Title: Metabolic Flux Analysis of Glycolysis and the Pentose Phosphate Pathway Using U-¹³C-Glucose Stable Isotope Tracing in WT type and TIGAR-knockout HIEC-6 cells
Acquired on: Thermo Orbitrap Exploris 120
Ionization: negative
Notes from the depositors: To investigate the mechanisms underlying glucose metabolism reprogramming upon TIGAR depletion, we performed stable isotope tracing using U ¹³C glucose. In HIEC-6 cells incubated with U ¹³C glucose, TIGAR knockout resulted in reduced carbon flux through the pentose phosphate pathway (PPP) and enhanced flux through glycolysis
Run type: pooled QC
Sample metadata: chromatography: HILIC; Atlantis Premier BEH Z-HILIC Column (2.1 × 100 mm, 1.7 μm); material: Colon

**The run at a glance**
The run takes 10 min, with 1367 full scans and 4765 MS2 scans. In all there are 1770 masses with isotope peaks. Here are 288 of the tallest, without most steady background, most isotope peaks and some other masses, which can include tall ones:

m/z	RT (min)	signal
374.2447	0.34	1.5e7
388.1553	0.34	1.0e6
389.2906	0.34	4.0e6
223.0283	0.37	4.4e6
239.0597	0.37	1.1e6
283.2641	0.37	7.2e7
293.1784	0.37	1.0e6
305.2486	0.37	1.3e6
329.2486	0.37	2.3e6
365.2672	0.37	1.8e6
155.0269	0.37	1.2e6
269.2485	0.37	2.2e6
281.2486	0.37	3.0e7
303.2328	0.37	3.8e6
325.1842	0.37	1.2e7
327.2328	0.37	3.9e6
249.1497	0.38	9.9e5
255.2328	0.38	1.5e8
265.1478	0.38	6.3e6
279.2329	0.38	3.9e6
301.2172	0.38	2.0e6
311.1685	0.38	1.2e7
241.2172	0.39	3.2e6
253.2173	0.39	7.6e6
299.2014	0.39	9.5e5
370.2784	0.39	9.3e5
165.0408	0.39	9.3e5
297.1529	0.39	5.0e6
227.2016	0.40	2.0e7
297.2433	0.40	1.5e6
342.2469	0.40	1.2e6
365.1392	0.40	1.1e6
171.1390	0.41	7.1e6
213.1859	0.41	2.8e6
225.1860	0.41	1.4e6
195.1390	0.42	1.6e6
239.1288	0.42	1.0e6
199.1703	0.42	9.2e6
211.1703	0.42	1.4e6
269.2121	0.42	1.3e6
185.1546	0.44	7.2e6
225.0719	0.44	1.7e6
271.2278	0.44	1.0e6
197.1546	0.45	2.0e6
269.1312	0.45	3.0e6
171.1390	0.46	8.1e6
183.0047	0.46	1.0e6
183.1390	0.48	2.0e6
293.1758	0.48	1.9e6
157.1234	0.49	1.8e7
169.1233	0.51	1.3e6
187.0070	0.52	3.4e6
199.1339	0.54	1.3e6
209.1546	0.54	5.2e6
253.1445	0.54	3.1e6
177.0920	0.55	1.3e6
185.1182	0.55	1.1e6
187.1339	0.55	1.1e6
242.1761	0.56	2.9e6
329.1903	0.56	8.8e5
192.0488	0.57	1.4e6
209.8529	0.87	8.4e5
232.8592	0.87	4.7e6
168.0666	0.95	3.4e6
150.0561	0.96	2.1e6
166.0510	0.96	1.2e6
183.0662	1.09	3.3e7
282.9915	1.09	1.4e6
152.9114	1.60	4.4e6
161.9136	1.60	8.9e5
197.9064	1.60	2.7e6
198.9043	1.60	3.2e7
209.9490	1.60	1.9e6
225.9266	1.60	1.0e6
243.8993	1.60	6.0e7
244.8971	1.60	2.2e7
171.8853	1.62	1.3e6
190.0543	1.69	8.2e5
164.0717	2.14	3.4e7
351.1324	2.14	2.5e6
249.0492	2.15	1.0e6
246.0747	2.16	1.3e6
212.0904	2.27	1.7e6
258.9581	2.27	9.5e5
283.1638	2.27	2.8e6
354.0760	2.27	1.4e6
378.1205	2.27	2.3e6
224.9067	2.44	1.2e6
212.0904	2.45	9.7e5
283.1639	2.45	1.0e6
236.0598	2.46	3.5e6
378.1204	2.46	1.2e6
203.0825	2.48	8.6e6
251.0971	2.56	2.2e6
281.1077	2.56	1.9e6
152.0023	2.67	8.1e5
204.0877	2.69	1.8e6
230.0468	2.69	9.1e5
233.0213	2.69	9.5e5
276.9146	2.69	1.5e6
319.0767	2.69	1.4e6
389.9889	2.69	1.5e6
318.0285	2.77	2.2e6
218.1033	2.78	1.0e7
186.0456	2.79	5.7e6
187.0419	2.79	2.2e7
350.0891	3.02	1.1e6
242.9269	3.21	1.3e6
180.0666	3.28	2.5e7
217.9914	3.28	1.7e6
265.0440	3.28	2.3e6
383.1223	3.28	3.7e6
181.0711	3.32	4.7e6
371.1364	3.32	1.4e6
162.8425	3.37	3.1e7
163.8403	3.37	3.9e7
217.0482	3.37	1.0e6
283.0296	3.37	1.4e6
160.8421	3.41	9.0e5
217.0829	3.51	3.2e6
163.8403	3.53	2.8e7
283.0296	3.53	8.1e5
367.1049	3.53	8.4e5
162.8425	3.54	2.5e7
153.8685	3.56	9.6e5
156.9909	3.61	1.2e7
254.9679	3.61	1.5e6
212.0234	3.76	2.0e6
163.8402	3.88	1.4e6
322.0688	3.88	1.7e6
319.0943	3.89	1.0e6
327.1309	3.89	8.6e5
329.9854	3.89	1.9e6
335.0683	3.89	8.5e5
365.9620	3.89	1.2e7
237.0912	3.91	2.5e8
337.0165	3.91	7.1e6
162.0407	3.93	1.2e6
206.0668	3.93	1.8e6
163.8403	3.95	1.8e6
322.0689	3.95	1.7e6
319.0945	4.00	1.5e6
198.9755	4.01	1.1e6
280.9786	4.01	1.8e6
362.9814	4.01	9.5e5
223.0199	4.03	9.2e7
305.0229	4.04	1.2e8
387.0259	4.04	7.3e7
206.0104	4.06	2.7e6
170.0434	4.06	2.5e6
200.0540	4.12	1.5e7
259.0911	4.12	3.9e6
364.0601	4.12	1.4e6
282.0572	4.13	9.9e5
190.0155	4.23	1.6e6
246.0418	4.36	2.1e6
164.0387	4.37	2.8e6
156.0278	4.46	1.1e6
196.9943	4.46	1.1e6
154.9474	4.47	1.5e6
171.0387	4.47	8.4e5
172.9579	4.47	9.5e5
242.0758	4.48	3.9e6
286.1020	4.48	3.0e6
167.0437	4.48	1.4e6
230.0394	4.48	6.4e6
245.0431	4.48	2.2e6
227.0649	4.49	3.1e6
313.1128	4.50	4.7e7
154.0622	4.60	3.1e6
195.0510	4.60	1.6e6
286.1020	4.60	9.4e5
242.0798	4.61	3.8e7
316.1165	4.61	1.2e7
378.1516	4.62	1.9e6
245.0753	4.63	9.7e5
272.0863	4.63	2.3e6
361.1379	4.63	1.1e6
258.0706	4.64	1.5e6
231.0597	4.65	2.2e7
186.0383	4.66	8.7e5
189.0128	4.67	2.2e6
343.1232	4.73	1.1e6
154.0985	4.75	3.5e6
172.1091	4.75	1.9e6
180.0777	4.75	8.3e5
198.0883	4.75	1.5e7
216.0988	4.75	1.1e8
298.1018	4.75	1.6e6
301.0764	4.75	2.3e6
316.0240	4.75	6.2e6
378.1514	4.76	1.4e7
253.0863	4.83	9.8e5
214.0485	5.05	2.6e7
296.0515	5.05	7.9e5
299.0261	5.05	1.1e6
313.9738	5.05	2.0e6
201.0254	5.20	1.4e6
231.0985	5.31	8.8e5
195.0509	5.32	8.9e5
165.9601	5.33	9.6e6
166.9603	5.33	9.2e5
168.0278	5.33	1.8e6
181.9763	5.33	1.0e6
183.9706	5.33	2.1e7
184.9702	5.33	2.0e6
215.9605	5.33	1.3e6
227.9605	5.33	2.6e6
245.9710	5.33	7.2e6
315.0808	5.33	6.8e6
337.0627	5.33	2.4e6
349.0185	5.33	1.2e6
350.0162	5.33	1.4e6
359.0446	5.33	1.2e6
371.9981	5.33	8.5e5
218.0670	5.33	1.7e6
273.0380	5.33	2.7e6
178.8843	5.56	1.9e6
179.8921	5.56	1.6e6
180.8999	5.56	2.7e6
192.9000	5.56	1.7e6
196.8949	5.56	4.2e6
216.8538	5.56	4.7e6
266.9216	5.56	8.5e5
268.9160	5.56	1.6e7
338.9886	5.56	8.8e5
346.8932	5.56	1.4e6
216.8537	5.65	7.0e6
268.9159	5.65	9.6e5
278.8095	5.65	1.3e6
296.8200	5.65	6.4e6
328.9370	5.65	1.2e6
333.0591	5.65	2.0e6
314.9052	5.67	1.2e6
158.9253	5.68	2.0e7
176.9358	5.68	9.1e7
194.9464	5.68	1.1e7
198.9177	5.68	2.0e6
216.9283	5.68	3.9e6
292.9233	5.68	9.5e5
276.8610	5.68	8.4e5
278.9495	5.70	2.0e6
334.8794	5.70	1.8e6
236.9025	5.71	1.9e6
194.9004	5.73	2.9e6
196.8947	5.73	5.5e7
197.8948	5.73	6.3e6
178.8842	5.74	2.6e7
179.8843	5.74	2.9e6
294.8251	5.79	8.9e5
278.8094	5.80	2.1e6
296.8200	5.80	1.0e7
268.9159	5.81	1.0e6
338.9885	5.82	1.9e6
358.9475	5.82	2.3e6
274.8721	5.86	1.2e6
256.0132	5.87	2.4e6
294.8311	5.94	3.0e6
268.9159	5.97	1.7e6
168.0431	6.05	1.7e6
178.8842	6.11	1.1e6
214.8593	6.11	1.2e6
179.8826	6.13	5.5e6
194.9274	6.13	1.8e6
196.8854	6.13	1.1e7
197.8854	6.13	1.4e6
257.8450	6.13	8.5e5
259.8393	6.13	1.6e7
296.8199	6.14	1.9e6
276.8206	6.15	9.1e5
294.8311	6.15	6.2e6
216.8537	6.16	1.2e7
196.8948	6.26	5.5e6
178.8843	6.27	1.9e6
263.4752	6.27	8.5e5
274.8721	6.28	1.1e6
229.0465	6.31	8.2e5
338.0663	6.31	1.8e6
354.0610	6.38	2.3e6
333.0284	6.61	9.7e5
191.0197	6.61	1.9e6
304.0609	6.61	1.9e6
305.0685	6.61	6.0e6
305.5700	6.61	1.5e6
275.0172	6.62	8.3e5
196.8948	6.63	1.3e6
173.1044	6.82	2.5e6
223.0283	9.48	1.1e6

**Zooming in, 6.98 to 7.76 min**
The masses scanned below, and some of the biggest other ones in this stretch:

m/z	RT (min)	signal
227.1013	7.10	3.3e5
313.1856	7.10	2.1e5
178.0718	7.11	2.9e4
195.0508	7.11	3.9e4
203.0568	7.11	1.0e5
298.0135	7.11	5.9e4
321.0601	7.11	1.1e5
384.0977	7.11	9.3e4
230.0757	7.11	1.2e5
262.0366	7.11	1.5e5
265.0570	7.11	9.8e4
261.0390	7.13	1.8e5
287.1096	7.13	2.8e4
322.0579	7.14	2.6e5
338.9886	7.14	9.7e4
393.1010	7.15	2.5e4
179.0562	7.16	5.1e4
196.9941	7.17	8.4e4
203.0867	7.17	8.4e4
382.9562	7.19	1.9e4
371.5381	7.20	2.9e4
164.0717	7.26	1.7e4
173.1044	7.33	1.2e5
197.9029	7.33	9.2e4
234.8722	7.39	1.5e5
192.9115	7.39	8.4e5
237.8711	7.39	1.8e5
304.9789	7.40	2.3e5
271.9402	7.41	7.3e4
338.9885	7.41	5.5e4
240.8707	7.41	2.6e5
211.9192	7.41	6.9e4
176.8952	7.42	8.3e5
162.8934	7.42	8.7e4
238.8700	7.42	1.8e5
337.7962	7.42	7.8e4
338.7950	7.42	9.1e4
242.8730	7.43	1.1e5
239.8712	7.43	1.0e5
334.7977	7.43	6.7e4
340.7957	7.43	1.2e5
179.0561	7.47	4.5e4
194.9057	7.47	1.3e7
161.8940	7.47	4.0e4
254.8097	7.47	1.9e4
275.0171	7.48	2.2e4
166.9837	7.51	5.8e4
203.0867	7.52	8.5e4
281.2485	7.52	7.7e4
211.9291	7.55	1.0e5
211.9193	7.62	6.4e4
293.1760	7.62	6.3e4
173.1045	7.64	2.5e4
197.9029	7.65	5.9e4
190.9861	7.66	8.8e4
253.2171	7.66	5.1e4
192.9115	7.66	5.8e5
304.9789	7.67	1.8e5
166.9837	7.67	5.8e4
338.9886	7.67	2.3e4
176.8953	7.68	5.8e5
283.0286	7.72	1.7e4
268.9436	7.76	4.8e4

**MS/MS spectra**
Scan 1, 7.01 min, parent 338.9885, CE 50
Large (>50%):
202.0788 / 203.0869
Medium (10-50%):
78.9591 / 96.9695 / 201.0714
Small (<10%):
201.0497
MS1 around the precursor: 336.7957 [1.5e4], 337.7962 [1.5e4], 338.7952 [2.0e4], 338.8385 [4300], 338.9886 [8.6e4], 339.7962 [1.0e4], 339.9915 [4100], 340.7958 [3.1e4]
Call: Ion formula probably C6H13O12P2-. Some main peaks are unassigned, so the spectrum may be mixed.

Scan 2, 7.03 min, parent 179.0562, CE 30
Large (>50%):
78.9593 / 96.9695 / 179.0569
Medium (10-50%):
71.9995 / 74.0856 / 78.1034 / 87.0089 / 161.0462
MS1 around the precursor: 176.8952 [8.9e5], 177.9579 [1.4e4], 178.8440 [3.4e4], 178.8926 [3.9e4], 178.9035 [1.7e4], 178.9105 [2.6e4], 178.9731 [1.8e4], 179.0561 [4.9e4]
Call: Ion formula probably C6H11O6-. The spectrum may be mixed.

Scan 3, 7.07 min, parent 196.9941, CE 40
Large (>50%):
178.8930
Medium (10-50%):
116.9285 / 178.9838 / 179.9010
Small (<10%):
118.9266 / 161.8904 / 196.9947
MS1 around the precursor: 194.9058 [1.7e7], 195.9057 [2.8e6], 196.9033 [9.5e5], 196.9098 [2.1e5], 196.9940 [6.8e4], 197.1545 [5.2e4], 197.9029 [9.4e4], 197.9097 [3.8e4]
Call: Reads as inorganic or metal-containing ion. Confidence 0.80. The spectrum may be mixed.

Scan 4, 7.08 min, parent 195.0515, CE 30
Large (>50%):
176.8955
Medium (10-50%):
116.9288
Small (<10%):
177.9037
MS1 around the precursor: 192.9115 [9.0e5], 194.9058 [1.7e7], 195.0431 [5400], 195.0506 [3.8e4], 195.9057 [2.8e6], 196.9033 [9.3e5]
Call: Ion formula probably C6H11O7-. The spectrum may be mixed.

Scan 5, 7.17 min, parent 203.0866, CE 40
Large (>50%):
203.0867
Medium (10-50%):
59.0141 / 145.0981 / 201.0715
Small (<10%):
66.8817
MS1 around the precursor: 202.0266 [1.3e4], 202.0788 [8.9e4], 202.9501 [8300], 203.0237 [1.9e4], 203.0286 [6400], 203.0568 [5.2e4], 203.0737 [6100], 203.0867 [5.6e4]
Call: C16H11-; most likely C16H12 as [M-H]-. No structure assigned. The spectrum may be mixed.

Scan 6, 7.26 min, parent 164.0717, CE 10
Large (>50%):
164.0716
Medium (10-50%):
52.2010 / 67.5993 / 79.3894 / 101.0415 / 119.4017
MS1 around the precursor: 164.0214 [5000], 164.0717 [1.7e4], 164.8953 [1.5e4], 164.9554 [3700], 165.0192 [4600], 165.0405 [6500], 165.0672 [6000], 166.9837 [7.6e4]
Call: Composition C9H10NO2-; not identified further. This scan alone may not settle the call.

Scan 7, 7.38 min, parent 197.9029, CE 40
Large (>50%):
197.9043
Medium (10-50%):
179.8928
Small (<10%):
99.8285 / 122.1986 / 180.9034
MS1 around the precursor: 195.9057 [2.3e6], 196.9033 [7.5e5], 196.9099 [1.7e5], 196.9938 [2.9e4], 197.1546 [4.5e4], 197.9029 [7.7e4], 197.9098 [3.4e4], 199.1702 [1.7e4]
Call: Reads as inorganic or metal-containing ion. This scan alone may not settle the call. Confidence 0.78.

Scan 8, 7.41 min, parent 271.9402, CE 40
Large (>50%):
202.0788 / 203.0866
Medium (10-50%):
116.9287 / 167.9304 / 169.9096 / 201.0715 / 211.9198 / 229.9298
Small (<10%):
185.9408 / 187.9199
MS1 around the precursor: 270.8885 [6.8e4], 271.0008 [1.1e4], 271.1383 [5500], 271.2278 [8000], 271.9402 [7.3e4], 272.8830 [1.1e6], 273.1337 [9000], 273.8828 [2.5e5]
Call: Precursor loses C2H2O to 229.9298, C2H4O2 to 211.9198. No confident formula. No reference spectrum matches.

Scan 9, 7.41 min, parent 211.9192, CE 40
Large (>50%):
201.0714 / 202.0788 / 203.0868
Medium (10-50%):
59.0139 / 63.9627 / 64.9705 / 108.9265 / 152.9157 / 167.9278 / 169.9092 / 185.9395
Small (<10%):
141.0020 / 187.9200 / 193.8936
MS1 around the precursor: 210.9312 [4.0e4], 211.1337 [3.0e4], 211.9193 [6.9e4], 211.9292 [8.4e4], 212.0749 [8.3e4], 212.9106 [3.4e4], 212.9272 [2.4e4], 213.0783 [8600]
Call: Reads as inorganic or metal-containing ion. Confidence 0.80. The spectrum may be mixed.

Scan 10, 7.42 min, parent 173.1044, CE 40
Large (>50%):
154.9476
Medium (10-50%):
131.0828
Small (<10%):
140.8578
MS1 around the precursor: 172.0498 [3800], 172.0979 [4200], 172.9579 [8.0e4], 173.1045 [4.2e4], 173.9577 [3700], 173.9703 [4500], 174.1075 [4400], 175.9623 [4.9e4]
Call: Ion formula probably C6H13N4O2-. Some main peaks are unassigned, so the spectrum may be mixed. The spectrum may be mixed.

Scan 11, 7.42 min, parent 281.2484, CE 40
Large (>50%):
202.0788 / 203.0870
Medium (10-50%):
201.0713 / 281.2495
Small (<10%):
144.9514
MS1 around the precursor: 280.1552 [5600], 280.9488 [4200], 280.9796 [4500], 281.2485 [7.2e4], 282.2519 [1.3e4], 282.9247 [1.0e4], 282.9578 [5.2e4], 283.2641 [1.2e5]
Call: Composition C18H33O2-; not identified further. Some main peaks are unassigned, so the spectrum may be mixed.

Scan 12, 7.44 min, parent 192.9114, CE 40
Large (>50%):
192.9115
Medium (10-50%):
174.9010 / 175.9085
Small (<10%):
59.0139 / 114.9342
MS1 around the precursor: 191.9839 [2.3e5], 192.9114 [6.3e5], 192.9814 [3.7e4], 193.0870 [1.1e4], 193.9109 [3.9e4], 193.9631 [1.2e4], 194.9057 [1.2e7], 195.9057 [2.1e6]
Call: Reads as inorganic or metal-containing ion. Confidence 0.80.

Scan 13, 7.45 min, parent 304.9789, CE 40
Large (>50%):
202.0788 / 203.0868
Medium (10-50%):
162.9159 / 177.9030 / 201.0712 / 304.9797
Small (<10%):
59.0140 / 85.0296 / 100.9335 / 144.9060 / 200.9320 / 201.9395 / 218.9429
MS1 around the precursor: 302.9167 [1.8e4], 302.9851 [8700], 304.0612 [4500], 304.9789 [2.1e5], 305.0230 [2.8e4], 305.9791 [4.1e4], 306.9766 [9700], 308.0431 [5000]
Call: No confident formula. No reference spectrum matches.

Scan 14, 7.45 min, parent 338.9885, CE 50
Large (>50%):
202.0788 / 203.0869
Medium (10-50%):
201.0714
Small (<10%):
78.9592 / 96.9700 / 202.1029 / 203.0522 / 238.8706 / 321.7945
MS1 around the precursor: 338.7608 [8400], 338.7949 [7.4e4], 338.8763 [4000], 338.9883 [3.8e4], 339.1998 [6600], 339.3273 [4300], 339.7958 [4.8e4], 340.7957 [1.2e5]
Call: Ion formula probably C6H13O12P2-. Some main peaks are unassigned, so the spectrum may be mixed. The spectrum may be mixed.

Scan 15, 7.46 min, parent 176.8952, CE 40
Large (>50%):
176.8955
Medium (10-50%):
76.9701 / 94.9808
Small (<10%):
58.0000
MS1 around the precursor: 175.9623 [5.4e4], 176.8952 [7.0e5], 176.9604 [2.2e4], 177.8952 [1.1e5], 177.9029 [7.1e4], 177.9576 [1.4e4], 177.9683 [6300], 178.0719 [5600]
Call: Reads as inorganic or metal-containing ion. This scan alone may not settle the call. Confidence 0.78.

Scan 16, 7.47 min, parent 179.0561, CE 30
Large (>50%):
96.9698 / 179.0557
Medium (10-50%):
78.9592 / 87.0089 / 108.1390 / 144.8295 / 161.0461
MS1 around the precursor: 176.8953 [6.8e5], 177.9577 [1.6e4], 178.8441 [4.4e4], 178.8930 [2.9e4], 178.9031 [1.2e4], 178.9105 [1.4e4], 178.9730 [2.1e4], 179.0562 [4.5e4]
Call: Ion formula probably C6H11O6-. The spectrum may be mixed.

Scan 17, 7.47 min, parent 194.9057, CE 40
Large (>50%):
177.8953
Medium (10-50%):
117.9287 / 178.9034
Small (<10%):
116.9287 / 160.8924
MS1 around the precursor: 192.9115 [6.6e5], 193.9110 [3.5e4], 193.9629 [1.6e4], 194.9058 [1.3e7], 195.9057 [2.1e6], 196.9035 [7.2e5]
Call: Reads as inorganic or metal-containing ion. Confidence 0.80.

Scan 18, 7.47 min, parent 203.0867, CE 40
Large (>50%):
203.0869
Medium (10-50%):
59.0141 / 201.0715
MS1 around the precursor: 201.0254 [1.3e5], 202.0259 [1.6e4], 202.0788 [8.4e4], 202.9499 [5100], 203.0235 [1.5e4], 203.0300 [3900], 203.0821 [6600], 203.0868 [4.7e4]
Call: Ion formula probably C16H11-.

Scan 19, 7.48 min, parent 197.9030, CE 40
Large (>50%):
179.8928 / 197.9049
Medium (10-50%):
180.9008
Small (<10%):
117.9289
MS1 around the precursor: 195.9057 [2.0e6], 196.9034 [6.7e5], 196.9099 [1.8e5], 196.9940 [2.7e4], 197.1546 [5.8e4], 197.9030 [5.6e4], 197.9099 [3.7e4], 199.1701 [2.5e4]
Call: Reads as inorganic or metal-containing ion. Confidence 0.80.

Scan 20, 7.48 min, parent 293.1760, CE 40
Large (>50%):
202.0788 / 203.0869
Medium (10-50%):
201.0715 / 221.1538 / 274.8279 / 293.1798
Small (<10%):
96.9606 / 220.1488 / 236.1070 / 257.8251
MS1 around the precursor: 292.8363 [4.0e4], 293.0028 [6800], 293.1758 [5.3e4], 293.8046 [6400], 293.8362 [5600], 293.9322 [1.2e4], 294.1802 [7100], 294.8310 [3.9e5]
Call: Ion formula probably C17H25O4-. Some main peaks are unassigned, so the spectrum may be mixed.

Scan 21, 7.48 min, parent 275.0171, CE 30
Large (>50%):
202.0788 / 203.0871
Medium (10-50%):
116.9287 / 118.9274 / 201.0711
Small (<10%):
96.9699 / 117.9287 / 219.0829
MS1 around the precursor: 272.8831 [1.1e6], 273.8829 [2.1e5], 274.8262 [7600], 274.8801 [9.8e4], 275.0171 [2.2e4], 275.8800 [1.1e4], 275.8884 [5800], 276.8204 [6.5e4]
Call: Composition C6H12O10P-; not identified further. Some main peaks are unassigned, so the spectrum may be mixed. The spectrum may be mixed.

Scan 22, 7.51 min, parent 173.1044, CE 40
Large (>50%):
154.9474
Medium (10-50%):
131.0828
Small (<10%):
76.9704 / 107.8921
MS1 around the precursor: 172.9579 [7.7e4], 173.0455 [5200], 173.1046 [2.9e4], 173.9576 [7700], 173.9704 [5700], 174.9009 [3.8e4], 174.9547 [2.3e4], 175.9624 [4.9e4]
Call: Ion formula probably C6H13N4O2-. This scan alone may not settle the call. Some main peaks are unassigned, so the spectrum may be mixed. The spectrum may be mixed.

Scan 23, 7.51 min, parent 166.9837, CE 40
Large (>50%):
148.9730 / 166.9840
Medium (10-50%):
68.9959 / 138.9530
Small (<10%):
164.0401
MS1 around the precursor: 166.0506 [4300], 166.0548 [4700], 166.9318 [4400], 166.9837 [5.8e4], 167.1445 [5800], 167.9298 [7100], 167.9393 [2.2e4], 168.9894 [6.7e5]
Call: Reads as inorganic or metal-containing ion. Confidence 0.65.

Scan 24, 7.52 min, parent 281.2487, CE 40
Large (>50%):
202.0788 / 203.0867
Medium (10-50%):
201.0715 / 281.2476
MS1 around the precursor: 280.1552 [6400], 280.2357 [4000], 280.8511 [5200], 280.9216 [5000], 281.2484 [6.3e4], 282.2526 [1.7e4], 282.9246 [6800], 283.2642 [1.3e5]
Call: Composition C18H33O2-; not identified further. Some main peaks are unassigned, so the spectrum may be mixed.

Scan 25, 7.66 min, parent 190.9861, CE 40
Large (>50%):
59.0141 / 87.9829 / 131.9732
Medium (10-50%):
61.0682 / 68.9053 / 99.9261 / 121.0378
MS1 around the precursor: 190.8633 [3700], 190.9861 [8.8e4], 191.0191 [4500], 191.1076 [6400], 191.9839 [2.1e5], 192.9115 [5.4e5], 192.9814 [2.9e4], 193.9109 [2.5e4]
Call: Reads as inorganic or metal-containing ion. Confidence 0.80.

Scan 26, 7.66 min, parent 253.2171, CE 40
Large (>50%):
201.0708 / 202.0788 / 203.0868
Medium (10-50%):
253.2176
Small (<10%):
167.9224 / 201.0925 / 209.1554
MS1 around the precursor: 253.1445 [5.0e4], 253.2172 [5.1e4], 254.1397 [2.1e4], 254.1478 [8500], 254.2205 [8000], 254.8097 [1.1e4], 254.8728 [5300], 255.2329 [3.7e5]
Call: C16H29O2-; most likely C16H30O2 as [M-H]-. No structure assigned. Some main peaks are unassigned, so the spectrum may be mixed.

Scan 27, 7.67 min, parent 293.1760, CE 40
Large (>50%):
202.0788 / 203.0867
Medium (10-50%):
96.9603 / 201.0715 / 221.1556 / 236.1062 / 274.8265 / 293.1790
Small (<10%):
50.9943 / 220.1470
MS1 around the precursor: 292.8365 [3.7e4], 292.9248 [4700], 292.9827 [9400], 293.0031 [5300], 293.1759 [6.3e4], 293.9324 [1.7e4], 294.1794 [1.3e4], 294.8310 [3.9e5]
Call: Ion formula probably C17H25O4-. Some main peaks are unassigned, so the spectrum may be mixed. The spectrum may be mixed.

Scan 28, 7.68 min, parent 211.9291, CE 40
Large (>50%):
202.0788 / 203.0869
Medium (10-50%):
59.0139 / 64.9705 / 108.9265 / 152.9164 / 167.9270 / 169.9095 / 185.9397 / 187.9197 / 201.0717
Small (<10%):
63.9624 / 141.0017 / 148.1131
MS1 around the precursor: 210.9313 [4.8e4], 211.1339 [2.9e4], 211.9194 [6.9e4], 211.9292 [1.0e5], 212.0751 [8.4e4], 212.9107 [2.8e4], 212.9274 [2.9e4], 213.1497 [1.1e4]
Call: No confident formula. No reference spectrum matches. The spectrum may be mixed.

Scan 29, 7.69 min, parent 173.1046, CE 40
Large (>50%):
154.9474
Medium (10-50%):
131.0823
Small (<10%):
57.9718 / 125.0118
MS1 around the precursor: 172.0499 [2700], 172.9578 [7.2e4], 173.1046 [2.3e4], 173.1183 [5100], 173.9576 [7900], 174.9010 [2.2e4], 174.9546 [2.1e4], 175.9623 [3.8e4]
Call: Ion formula probably C6H13N4O2-. Some main peaks are unassigned, so the spectrum may be mixed. The spectrum may be mixed.

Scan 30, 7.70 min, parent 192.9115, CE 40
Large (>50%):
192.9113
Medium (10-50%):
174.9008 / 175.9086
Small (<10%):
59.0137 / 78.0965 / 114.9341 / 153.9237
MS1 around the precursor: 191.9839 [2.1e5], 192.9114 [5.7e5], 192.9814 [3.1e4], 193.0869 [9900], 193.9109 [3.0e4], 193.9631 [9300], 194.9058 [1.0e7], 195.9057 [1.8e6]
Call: Reads as inorganic or metal-containing ion. Confidence 0.80.

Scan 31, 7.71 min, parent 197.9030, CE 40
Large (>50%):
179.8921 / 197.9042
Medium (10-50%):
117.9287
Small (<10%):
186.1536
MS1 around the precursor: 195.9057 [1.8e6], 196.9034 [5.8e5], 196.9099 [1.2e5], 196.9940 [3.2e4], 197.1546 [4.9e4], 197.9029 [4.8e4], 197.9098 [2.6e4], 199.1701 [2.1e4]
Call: Reads as inorganic or metal-containing ion. This scan alone may not settle the call. Confidence 0.78.

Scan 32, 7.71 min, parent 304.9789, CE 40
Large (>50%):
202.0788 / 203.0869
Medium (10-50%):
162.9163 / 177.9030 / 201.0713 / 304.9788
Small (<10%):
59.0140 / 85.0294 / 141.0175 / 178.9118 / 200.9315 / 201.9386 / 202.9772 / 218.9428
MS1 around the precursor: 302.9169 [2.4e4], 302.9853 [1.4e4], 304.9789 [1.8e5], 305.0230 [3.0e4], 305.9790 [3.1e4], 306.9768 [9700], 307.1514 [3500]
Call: No confident formula. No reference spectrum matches.

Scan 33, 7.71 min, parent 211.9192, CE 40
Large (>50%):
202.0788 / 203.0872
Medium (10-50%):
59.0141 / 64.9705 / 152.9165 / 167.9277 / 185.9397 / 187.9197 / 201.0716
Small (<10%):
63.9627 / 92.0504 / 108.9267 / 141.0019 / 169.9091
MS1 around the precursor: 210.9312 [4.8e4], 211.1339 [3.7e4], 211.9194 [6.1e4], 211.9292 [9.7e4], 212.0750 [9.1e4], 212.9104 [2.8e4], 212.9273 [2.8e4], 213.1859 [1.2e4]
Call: Reads as inorganic or metal-containing ion. Confidence 0.80. The spectrum may be mixed.

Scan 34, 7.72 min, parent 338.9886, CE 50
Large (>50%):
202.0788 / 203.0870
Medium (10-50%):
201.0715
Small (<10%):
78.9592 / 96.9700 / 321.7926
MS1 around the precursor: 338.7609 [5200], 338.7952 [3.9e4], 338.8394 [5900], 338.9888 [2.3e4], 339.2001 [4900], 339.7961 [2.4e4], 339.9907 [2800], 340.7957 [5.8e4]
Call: Ion formula probably C6H13O12P2-. Some main peaks are unassigned, so the spectrum may be mixed. The spectrum may be mixed.

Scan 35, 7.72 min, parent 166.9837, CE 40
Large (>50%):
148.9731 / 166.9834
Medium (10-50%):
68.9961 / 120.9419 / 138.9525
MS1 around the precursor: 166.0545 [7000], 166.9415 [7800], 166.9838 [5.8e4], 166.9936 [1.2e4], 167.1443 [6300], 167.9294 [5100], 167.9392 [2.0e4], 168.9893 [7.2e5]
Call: Reads as inorganic or metal-containing ion. Confidence 0.65.

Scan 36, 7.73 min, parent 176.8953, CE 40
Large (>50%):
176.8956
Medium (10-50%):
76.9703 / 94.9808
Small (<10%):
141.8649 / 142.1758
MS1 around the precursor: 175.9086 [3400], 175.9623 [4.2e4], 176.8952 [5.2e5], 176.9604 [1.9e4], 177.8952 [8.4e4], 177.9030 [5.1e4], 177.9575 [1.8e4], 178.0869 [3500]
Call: Reads as inorganic or metal-containing ion. Confidence 0.65.

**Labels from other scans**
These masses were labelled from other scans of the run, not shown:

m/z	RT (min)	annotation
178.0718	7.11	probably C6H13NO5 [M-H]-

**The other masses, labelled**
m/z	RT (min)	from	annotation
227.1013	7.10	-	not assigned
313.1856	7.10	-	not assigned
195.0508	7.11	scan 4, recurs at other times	tentatively C6H11O7- (the spectrum may be mixed) (perhaps background, or a peak's tail)
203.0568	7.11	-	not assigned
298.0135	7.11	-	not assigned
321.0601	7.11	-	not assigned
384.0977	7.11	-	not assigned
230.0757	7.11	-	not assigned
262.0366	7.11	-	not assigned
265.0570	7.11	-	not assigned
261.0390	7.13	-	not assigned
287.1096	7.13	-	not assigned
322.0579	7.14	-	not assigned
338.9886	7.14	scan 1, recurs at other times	tentatively C6H13O12P2- (the spectrum may be mixed) (perhaps background, or a peak's tail)
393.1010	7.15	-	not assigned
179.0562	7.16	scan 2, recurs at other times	tentatively C6H11O6- (the spectrum may be mixed) (perhaps background, or a peak's tail)
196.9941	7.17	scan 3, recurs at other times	probably an inorganic or metal-containing ion (perhaps background, or a peak's tail)
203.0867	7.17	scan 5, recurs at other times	probably C16H12 [M-H]- (the spectrum may be mixed) (perhaps background, or a peak's tail)
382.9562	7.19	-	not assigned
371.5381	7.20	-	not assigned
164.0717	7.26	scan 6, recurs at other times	probably C9H10NO2- (perhaps background, or a peak's tail)
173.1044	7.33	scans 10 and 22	tentatively C6H13N4O2- (the spectrum may be mixed)
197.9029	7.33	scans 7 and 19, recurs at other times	probably an inorganic or metal-containing ion (perhaps background, or a peak's tail)
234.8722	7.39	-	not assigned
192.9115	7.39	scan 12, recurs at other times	probably an inorganic or metal-containing ion (perhaps background, or a peak's tail)
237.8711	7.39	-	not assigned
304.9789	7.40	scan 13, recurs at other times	not assigned (perhaps background, or a peak's tail)
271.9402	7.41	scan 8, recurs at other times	not assigned (perhaps background, or a peak's tail)
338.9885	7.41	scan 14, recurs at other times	tentatively C6H13O12P2- (the spectrum may be mixed) (perhaps background, or a peak's tail)
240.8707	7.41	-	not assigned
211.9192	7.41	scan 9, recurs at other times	probably an inorganic or metal-containing ion (perhaps background, or a peak's tail)
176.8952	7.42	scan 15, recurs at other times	probably an inorganic or metal-containing ion (perhaps background, or a peak's tail)
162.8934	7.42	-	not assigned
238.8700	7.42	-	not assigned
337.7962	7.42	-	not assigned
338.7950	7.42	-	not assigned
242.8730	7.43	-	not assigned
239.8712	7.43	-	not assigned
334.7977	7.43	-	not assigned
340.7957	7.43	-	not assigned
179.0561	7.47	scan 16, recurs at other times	tentatively C6H11O6- (the spectrum may be mixed) (perhaps background, or a peak's tail)
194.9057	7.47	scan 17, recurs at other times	probably an inorganic or metal-containing ion (perhaps background, or a peak's tail)
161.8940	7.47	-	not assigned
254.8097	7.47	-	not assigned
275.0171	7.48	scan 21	probably C6H12O10P- (the spectrum may be mixed)
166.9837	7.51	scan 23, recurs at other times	probably an inorganic or metal-containing ion (perhaps background, or a peak's tail)
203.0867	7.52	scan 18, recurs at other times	tentatively C16H11- (perhaps background, or a peak's tail)
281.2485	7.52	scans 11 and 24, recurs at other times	probably C18H33O2- (the spectrum may be mixed) (perhaps background, or a peak's tail)
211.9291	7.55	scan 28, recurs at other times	not assigned (perhaps background, or a peak's tail)
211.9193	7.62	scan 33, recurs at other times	probably an inorganic or metal-containing ion (perhaps background, or a peak's tail)
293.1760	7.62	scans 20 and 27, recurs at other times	tentatively C17H25O4- (the spectrum may be mixed) (perhaps background, or a peak's tail)
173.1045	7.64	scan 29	tentatively C6H13N4O2- (the spectrum may be mixed)
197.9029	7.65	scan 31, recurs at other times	probably an inorganic or metal-containing ion (perhaps background, or a peak's tail)
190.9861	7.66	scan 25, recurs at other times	probably an inorganic or metal-containing ion (perhaps background, or a peak's tail)
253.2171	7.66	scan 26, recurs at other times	probably C16H30O2 [M-H]- (the spectrum may be mixed) (perhaps background, or a peak's tail)
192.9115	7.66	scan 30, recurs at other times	probably an inorganic or metal-containing ion (perhaps background, or a peak's tail)
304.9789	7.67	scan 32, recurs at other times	not assigned (perhaps background, or a peak's tail)
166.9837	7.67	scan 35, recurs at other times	probably an inorganic or metal-containing ion (perhaps background, or a peak's tail)
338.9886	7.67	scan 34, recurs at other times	tentatively C6H13O12P2- (the spectrum may be mixed) (perhaps background, or a peak's tail)
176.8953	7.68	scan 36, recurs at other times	probably an inorganic or metal-containing ion (perhaps background, or a peak's tail)
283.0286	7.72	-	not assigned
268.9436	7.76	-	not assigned